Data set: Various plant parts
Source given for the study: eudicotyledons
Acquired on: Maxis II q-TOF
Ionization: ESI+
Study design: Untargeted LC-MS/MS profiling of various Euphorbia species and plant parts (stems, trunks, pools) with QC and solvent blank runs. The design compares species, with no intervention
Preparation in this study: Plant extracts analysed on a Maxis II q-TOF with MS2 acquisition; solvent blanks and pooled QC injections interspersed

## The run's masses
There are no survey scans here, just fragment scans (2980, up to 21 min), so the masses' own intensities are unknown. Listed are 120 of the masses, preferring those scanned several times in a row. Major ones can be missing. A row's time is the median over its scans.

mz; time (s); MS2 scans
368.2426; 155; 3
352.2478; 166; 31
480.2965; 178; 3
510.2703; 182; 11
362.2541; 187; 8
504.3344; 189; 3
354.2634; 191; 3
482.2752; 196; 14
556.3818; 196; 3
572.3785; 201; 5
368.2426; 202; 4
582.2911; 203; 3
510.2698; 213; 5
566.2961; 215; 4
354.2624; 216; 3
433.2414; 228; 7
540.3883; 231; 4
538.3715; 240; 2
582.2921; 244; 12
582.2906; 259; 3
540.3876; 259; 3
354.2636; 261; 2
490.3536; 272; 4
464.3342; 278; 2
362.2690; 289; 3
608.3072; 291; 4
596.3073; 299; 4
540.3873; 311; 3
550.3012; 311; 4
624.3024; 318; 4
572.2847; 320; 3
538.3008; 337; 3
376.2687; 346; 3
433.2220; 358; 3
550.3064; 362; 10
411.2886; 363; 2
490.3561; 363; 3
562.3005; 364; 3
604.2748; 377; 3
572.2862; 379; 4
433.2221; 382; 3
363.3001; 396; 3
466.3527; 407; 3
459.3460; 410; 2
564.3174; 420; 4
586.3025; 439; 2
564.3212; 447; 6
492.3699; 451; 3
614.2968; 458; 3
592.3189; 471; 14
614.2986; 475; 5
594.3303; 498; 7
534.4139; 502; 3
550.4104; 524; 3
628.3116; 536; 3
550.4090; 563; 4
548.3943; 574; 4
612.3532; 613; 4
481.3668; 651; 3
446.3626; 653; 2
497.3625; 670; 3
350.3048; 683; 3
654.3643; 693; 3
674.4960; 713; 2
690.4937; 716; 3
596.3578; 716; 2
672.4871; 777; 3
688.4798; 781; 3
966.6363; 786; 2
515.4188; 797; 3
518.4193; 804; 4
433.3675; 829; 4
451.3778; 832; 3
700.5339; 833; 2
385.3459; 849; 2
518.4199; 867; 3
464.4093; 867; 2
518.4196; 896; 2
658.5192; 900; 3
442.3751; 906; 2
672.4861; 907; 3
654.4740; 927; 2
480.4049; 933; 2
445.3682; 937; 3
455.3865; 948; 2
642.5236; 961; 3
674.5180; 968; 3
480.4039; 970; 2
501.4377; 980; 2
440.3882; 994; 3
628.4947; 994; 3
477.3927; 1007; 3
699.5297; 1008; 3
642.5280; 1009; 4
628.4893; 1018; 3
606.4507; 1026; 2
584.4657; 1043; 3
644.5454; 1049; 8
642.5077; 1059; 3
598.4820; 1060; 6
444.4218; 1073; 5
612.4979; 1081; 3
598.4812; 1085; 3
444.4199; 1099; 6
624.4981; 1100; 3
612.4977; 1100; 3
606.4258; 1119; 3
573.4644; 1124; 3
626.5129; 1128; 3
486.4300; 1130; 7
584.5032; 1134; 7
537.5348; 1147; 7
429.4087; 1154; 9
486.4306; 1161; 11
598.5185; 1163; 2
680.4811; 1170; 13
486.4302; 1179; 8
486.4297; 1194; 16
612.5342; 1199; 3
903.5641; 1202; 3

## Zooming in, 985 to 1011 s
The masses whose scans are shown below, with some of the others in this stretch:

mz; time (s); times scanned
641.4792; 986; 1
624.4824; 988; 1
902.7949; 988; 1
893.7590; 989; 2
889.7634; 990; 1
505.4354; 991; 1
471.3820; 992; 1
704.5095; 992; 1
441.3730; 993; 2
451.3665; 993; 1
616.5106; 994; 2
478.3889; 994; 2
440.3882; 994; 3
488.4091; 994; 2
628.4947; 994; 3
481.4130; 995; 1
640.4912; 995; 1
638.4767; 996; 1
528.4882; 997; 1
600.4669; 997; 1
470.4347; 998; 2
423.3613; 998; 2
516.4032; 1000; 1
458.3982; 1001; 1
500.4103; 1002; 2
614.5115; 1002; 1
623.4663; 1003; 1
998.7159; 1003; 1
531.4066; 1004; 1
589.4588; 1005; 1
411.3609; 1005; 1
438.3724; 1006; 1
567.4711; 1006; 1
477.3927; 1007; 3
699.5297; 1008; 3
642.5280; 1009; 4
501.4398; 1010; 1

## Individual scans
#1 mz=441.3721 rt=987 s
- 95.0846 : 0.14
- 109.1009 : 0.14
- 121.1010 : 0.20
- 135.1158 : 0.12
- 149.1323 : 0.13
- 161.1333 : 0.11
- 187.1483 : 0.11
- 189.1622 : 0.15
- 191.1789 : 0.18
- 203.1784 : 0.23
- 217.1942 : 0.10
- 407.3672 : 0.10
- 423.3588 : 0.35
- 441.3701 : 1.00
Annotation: The ion is C30H49O2+. (p = 1.00).
Fragment ions:
  95.0846 C7H11+
  109.1009 C8H13+
  187.1483 C14H19+
  217.1942 C16H25+
  423.3588 C30H47O+ (H2O lost)
  441.3701 C30H49O2+ precursor

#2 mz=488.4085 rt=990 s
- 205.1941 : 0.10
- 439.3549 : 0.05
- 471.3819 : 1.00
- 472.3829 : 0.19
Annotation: C31H54NO3+; most likely C31H50O3 as [M+NH4]+. No structure assigned. (p = 0.97). Class: Prenol lipids.
Fragment ions:
  205.1941 C15H25+
  439.3549 C30H47O2+
  471.3819 C31H51O3+ (NH3 lost)

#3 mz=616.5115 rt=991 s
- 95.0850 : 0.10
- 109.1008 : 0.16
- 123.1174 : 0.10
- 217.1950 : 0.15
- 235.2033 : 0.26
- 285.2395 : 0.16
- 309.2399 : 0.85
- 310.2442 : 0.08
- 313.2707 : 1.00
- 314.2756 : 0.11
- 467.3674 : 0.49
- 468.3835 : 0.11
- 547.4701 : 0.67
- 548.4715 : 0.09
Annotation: Best ion formula, uncertain: C35H70NO7+.
Fragment ions:
  95.0850 C7H11+
  109.1008 C8H13+
  217.1950 C16H25+
  235.2033 C16H27O+
  285.2395 C17H33O3+
  309.2399 C19H33O3+
  313.2707 C19H37O3+

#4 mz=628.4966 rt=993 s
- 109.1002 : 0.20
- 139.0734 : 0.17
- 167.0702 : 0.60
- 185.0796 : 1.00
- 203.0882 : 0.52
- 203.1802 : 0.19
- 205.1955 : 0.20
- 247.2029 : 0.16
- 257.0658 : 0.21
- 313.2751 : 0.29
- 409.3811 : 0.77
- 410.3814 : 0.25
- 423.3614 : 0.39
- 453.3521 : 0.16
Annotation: Best ion formula, uncertain: C39H66NO5+. (p = 0.84).
Fragment ions:
  109.1002 C8H13+
  139.0734 C8H11O2+
  167.0702 C9H11O3+
  185.0796 C9H13O4+
  205.1955 C15H25+
  247.2029 C17H27O+
  313.2751 C19H37O3+
  409.3811 C30H49+
  410.3814 C29H48N+
  423.3614 C30H47O+
  453.3521 C27H49O5+ (C12H17N lost)

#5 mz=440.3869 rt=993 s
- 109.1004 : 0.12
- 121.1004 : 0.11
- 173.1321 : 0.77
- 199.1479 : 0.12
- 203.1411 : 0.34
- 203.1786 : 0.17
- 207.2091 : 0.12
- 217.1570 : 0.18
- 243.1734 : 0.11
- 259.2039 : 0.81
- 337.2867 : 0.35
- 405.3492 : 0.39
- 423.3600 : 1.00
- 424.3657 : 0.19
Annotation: Best ion formula, uncertain: C30H50NO+. (p = 0.50).
Fragment ions:
  109.1004 C8H13+
  173.1321 C13H17+
  199.1479 C15H19+
  203.1411 C14H19O+
  207.2091 C15H27+
  217.1570 C15H21O+
  243.1734 C17H23O+ (C13H27N lost)
  259.2039 C18H27O+ (C12H23N lost)
  337.2867 C25H37+ (C5H13NO lost)
  405.3492 C30H45+ (H2O + NH3 lost)
  423.3600 C30H47O+ (NH3 lost)

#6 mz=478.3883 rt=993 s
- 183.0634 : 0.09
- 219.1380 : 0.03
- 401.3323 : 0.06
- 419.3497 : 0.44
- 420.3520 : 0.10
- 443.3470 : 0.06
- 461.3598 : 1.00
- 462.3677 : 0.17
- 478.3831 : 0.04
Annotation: The ion is best explained as C29H52NO4+.
Fragment ions:
  183.0634 C9H11O4+
  419.3497 C27H47O3+ (C2H5NO lost)
  443.3470 C29H47O3+ (H2O + NH3 lost)
  461.3598 C29H49O4+ (NH3 lost)
  478.3831 C29H52NO4+ precursor

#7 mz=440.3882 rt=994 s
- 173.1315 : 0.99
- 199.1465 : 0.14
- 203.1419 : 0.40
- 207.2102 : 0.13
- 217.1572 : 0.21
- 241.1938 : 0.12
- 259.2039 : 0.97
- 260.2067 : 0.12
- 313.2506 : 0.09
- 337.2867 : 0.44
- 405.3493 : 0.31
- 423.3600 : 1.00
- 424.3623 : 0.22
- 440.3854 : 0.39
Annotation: Best ion formula, uncertain: C30H50NO+. (p = 0.50).
Fragment ions:
  173.1315 C13H17+
  199.1465 C15H19+
  203.1419 C14H19O+
  207.2102 C15H27+
  217.1572 C15H21O+
  241.1938 C18H25+ (C12H25NO lost)
  259.2039 C18H27O+ (C12H23N lost)
  313.2506 C22H33O+ (C8H17N lost)
  337.2867 C25H37+ (C5H13NO lost)
  405.3493 C30H45+ (H2O + NH3 lost)
  423.3600 C30H47O+ (NH3 lost)
  440.3854 C30H50NO+ precursor

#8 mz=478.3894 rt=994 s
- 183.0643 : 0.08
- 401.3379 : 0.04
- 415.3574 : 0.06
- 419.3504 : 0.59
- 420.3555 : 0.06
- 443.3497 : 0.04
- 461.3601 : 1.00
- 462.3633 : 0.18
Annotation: Best ion formula, uncertain: C29H52NO4+. (p = 0.53).
Fragment ions:
  183.0643 C9H11O4+
  415.3574 C28H47O2+ (CH5NO2 lost)
  419.3504 C27H47O3+ (C2H5NO lost)
  461.3601 C29H49O4+ (NH3 lost)

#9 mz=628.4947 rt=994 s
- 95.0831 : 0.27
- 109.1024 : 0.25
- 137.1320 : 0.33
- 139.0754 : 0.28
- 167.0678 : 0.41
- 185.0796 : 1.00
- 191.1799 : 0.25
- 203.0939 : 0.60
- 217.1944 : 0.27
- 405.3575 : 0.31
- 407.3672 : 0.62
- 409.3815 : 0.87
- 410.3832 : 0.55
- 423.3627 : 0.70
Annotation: Best ion formula, uncertain: C39H66NO5+. (p = 0.84).
Fragment ions:
  109.1024 C8H13+
  137.1320 C10H17+
  139.0754 C8H11O2+
  185.0796 C9H13O4+
  217.1944 C16H25+
  405.3575 C23H49O5+
  407.3672 C30H47+
  409.3815 C30H49+
  423.3627 C30H47O+

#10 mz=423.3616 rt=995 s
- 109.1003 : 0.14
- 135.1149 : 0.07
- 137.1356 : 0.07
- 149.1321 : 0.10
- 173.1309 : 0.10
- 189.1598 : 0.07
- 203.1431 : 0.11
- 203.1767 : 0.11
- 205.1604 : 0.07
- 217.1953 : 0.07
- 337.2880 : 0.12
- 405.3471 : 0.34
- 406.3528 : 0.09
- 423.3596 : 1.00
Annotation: The ion is C30H47O+. (p = 0.99).
Fragment ions:
  109.1003 C8H13+
  173.1309 C13H17+
  203.1431 C14H19O+
  205.1604 C14H21O+
  217.1953 C16H25+
  337.2880 C25H37+ (C5H10O lost)
  405.3471 C30H45+ (H2O lost)
  423.3596 C30H47O+ precursor

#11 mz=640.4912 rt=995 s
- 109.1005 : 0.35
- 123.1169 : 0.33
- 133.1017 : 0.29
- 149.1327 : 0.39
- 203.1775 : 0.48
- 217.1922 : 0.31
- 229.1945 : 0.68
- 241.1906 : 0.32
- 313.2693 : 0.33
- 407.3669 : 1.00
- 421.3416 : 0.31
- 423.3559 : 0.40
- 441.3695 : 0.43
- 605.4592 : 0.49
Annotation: No confident formula. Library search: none.

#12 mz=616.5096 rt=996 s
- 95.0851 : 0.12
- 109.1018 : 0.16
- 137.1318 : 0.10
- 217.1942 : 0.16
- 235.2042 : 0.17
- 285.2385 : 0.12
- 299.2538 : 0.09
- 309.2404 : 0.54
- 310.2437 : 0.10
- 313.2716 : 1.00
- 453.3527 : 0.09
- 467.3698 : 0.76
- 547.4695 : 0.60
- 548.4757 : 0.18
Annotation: Best ion formula, uncertain: C35H70NO7+.
Fragment ions:
  95.0851 C7H11+
  109.1018 C8H13+
  137.1318 C10H17+
  217.1942 C16H25+
  235.2042 C16H27O+
  285.2385 C17H33O3+
  309.2404 C19H33O3+
  313.2716 C19H37O3+

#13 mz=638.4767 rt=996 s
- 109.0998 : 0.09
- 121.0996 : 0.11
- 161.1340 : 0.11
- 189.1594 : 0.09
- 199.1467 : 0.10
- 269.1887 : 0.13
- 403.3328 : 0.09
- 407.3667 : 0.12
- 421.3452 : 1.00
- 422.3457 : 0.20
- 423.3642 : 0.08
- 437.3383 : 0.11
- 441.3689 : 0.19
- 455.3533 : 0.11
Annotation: Best ion formula, uncertain: C40H64NO5+. (p = 0.59).
Fragment ions:
  109.0998 C8H13+
  199.1467 C15H19+
  269.1887 C19H25O+
  403.3328 C30H43+
  407.3667 C30H47+
  421.3452 C30H45O+
  423.3642 C30H47O+
  437.3383 C30H45O2+
  441.3689 C30H49O2+ (C10H15NO3 lost)
  455.3533 C30H47O3+ (C10H17NO2 lost)

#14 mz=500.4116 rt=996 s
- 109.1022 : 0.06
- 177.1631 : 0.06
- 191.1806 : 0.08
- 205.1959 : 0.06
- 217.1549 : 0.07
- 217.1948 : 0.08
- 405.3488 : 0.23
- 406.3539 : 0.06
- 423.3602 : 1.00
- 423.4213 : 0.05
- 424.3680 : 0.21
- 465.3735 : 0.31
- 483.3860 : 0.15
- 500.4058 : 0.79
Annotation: C32H54NO3+; most likely C32H50O3 as [M+NH4]+. No structure assigned. (p = 0.96).
Fragment ions:
  109.1022 C8H13+
  177.1631 C13H21+
  205.1959 C15H25+
  217.1948 C16H25+
  405.3488 C30H45+
  423.3602 C30H47O+ (C2H7NO2 lost)
  465.3735 C32H49O2+ (H2O + NH3 lost)
  483.3860 C32H51O3+ (NH3 lost)
  500.4058 C32H54NO3+ precursor

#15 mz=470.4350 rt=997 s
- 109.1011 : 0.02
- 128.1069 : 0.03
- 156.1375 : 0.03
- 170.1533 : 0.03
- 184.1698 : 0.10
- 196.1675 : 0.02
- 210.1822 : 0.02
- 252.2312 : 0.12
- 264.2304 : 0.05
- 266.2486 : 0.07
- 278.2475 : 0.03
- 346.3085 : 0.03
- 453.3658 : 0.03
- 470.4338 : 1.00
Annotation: Ranked ion formulas (unconfirmed): C32H56NO+ 0.65. Top candidate: [M+H]+ of C32H55NO. If C32H56NO+: fragment formulas: 346.3085 C23H40NO+, 278.2475 C18H32NO+, 266.2486 C17H32NO+, 264.2304 C17H30NO+, 252.2312 C16H30NO+, 196.1675 C12H22NO+, 184.1698 C11H22NO+, 170.1533 C10H20NO+, 156.1375 C9H18NO+, 128.1069 C7H14NO+, 109.1011 C8H13+. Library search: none.

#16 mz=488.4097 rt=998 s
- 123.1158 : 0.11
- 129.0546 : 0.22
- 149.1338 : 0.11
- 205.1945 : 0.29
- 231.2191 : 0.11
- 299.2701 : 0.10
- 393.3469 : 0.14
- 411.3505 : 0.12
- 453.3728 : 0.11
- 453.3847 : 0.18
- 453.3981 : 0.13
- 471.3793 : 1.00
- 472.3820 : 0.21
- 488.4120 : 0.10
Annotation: Best ion formula, uncertain: C31H54NO3+. (p = 0.76).
Fragment ions:
  129.0546 C6H9O3+
  205.1945 C15H25+
  299.2701 C22H35+ (C9H19NO3 lost)
  393.3469 C29H45+
  453.3728 C31H49O2+ (H2O + NH3 lost)
  471.3793 C31H51O3+ (NH3 lost)
  488.4120 C31H54NO3+ precursor

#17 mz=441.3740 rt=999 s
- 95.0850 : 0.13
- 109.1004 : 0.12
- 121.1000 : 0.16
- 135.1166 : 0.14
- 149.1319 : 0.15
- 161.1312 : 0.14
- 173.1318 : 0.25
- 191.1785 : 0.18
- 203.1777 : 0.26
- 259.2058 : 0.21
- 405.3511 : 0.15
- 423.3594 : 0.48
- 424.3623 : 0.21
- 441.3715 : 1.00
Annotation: The ion is C30H49O2+. (p = 0.98). Class: Prenol lipids. A better scan would help confirm this.
Fragment ions:
  95.0850 C7H11+
  109.1004 C8H13+
  173.1318 C13H17+
  259.2058 C18H27O+ (C12H22O lost)
  405.3511 C30H45+ (2 H2O lost)
  423.3594 C30H47O+ (H2O lost)
  441.3715 C30H49O2+ precursor

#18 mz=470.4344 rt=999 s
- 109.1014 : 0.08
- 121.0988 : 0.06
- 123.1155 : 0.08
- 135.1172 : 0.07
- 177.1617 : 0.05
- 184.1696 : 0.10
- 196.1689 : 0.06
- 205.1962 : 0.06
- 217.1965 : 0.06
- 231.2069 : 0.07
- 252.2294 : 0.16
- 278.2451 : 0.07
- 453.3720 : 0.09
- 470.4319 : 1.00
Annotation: No confident formula. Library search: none.

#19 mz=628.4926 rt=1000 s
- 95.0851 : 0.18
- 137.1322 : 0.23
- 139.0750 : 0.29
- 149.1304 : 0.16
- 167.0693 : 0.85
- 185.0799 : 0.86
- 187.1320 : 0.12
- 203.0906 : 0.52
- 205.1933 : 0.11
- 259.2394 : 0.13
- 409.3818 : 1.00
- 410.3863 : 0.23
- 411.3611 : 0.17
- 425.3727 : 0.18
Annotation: C39H66NO5+; most likely C39H62O5 as [M+NH4]+. No structure assigned. (p = 0.82). Class: Prenol lipids.
Fragment ions:
  95.0851 C7H11+
  137.1322 C10H17+
  139.0750 C8H11O2+
  167.0693 C9H11O3+
  185.0799 C9H13O4+
  187.1320 C10H19O3+
  203.0906 C9H15O5+
  205.1933 C15H25+
  259.2394 C19H31+
  409.3818 C30H49+
  411.3611 C29H47O+
  425.3727 C30H49O+

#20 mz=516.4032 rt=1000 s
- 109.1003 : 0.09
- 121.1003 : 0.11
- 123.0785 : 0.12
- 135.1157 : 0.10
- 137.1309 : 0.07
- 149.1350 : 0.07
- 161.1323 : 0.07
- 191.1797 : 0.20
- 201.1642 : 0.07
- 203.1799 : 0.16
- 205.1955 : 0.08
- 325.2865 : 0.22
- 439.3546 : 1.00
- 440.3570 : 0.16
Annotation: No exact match. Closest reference: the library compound, CC(=O)OC1CC(=O)C2(C)C(CCC3(C)C2CCC2C4(C)CCC(C(C)C)=C4CCC23C)C1(C)C ([M+NH4]+ 500.4098), shifted by +15.9949 (+O). Formula C32H50O4, [M+NH4]+. The scaffold is a hypothesis.
Fragment ions:
  109.1003 C8H13+
  123.0785 C8H11O+
  137.1309 C10H17+
  201.1642 C15H21+
  205.1955 C15H25+
  439.3546 C30H47O2+ (C2H7NO2 lost)

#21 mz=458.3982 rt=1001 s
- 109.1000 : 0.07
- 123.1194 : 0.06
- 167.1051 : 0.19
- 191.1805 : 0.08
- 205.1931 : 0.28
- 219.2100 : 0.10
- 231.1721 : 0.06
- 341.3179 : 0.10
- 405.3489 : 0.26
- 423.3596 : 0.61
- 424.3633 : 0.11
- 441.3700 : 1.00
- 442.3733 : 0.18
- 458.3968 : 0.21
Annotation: The ion is C30H52NO2+. (p = 1.00).
Fragment ions:
  109.1000 C8H13+
  167.1051 C10H15O2+
  205.1931 C15H25+
  219.2100 C16H27+
  231.1721 C16H23O+
  341.3179 C25H41+ (C5H11NO2 lost)
  405.3489 C30H45+ (2 H2O + NH3 lost)
  423.3596 C30H47O+ (H2O + NH3 lost)
  441.3700 C30H49O2+ (NH3 lost)
  458.3968 C30H52NO2+ precursor

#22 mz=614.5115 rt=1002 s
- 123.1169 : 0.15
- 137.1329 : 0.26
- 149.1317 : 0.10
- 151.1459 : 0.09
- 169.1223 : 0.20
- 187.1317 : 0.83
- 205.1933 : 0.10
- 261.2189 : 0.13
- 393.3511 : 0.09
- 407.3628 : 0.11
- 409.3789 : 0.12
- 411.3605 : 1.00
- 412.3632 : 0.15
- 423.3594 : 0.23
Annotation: Best ion formula, uncertain: C39H68NO4+. (p = 0.54).
Fragment ions:
  137.1329 C10H17+
  169.1223 C10H17O2+
  187.1317 C10H19O3+
  205.1933 C15H25+
  261.2189 C18H29O+
  393.3511 C29H45+
  407.3628 C30H47+
  409.3789 C30H49+
  411.3605 C29H47O+
  423.3594 C30H47O+ (C9H21NO3 lost)

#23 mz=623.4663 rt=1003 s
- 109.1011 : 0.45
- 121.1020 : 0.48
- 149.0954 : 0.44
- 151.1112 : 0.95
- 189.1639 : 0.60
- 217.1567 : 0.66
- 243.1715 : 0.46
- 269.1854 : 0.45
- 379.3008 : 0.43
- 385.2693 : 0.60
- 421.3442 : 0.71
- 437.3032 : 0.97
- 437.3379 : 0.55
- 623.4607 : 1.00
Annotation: Ranked ion formulas (unconfirmed): C35H63N2O7+ 0.17; C33H68O8P+ 0.14. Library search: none.

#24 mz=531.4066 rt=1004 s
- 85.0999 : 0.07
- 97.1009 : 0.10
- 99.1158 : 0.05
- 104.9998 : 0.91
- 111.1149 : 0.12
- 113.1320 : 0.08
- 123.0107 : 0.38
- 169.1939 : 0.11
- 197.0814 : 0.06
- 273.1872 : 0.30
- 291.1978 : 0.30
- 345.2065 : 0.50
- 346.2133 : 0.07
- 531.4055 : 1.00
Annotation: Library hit: CCCCCCCCCCCCOC(=O)CCSCCC(=O)OCCCCCCC(O)CCCCC; C30H58O5S; [M+H]+. Chain isomers are possible. (Organic acids and derivatives / Carboxylic acids and derivatives).
Fragment ions:
  85.0999 C6H13+
  97.1009 C7H13+
  99.1158 C7H15+
  104.9998 C3H5O2S+
  111.1149 C8H15+
  113.1320 C8H17+
  123.0107 C3H7O3S+
  169.1939 C12H25+
  197.0814 C10H13O4+
  345.2065 C18H33O4S+ (C12H26O lost)
  531.4055 C30H59O5S+ precursor

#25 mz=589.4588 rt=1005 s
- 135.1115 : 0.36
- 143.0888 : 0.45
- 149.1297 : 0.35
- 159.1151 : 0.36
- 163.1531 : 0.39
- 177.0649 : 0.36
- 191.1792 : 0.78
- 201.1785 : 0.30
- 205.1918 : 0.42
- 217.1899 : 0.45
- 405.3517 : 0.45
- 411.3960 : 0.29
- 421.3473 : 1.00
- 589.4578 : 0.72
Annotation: The ion is C40H61O3+. A better scan would help confirm this. Some main peaks are unassigned, so the spectrum may be mixed.

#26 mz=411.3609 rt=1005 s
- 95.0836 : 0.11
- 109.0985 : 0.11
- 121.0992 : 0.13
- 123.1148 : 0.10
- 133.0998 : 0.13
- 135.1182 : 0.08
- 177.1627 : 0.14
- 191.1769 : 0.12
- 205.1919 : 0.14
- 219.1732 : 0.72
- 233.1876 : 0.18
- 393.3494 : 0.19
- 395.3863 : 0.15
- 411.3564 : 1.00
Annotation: The ion is C29H47O+. (p = 0.95).
Fragment ions:
  95.0836 C7H11+
  133.0998 C10H13+
  177.1627 C13H21+
  219.1732 C15H23O+ (C14H24 lost)
  233.1876 C16H25O+ (C13H22 lost)
  393.3494 C29H45+ (H2O lost)
  411.3564 C29H47O+ precursor

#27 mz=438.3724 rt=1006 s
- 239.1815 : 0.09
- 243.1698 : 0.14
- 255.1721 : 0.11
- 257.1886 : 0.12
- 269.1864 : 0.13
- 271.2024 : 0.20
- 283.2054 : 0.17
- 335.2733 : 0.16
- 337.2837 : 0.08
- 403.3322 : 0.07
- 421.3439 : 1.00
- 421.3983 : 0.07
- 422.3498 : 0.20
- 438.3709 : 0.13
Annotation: Neutral losses: NH3 to 421.3439. Ranked ion formulas (unconfirmed): C30H48NO+ 0.72; C25H48N3O3+ 0.27. Top candidate: [M+H]+ of C30H47NO. If C30H48NO+: peaks explained: 421.3439 C30H45O+, 403.3322 C30H43+, 335.2733 C25H35+, 283.2054 C20H27O+, 271.2024 C19H27O+, 269.1864 C19H25O+, 257.1886 C18H25O+, 255.1721 C18H23O+, 239.1815 C18H23+. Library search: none.

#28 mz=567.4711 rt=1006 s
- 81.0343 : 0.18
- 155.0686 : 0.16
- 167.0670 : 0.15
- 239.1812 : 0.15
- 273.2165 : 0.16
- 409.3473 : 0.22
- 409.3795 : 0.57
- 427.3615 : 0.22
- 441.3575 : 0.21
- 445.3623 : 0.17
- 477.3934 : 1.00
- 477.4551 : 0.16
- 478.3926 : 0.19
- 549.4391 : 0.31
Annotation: No confident formula. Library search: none.

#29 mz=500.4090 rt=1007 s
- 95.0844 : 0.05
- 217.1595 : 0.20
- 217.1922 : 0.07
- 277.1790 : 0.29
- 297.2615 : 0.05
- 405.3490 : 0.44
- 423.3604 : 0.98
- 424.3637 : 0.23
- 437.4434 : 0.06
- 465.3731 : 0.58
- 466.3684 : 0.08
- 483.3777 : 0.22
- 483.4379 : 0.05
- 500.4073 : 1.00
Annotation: C32H54NO3+; most likely C32H50O3 as [M+NH4]+. No structure assigned. (p = 0.95).
Fragment ions:
  95.0844 C7H11+
  217.1595 C15H21O+
  217.1922 C16H25+
  277.1790 C17H25O3+
  405.3490 C30H45+
  423.3604 C30H47O+ (C2H7NO2 lost)
  465.3731 C32H49O2+ (H2O + NH3 lost)
  466.3684 C31H48NO2+
  483.3777 C32H51O3+ (NH3 lost)
  500.4073 C32H54NO3+ precursor

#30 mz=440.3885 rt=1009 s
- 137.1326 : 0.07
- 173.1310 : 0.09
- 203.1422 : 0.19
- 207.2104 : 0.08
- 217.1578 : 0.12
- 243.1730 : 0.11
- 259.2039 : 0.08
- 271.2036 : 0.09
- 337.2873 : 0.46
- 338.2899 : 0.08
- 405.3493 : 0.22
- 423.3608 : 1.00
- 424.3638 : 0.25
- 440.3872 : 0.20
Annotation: C30H50NO+; most likely C30H46O as [M+NH4]+. No structure assigned. (p = 0.93).
Fragment ions:
  137.1326 C10H17+
  173.1310 C13H17+
  203.1422 C14H19O+
  207.2104 C15H27+
  217.1578 C15H21O+
  243.1730 C17H23O+ (C13H27N lost)
  259.2039 C18H27O+ (C12H23N lost)
  271.2036 C19H27O+ (C11H23N lost)
  337.2873 C25H37+ (C5H13NO lost)
  405.3493 C30H45+ (H2O + NH3 lost)
  423.3608 C30H47O+ (NH3 lost)
  440.3872 C30H50NO+ precursor

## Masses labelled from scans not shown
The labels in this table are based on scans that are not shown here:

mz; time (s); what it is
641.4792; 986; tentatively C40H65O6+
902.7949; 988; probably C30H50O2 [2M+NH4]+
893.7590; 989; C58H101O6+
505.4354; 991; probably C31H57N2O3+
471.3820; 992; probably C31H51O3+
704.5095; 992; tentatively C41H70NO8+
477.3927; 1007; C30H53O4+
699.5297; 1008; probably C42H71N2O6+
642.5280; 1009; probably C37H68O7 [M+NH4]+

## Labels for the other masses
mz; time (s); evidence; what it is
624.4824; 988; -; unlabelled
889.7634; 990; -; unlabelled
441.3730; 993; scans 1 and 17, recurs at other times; C30H49O2+ (perhaps background, or a peak's tail)
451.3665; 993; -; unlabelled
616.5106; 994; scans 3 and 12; tentatively C35H70NO7+
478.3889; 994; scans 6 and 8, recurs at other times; C29H52NO4+ (perhaps background, or a peak's tail)
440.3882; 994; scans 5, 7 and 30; probably C30H46O [M+NH4]+
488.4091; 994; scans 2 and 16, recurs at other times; probably C31H50O3 [M+NH4]+ (perhaps background, or a peak's tail)
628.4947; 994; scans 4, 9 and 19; probably C39H62O5 [M+NH4]+
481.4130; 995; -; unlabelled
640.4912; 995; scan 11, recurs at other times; unlabelled (perhaps background, or a peak's tail)
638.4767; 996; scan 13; tentatively C40H64NO5+
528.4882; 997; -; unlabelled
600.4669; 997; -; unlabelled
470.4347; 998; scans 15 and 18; unlabelled
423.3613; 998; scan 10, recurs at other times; C30H47O+ (perhaps background, or a peak's tail)
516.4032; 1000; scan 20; probably C32H50O4 [M+NH4]+
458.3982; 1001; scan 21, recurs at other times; C30H52NO2+ (perhaps background, or a peak's tail)
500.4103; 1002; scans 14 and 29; probably C32H50O3 [M+NH4]+
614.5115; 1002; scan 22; tentatively C39H68NO4+
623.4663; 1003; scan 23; unlabelled
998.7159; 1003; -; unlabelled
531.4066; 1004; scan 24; putatively CCCCCCCCCCCCOC(=O)CCSCCC(=O)OCCCCCCC(O)CCCCC or an isomer, C30H58O5S [M+H]+, usually a lab contaminant
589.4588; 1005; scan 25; probably C40H61O3+ (the spectrum may be mixed)
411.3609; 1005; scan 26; C29H47O+
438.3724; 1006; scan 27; unlabelled
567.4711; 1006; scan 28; unlabelled
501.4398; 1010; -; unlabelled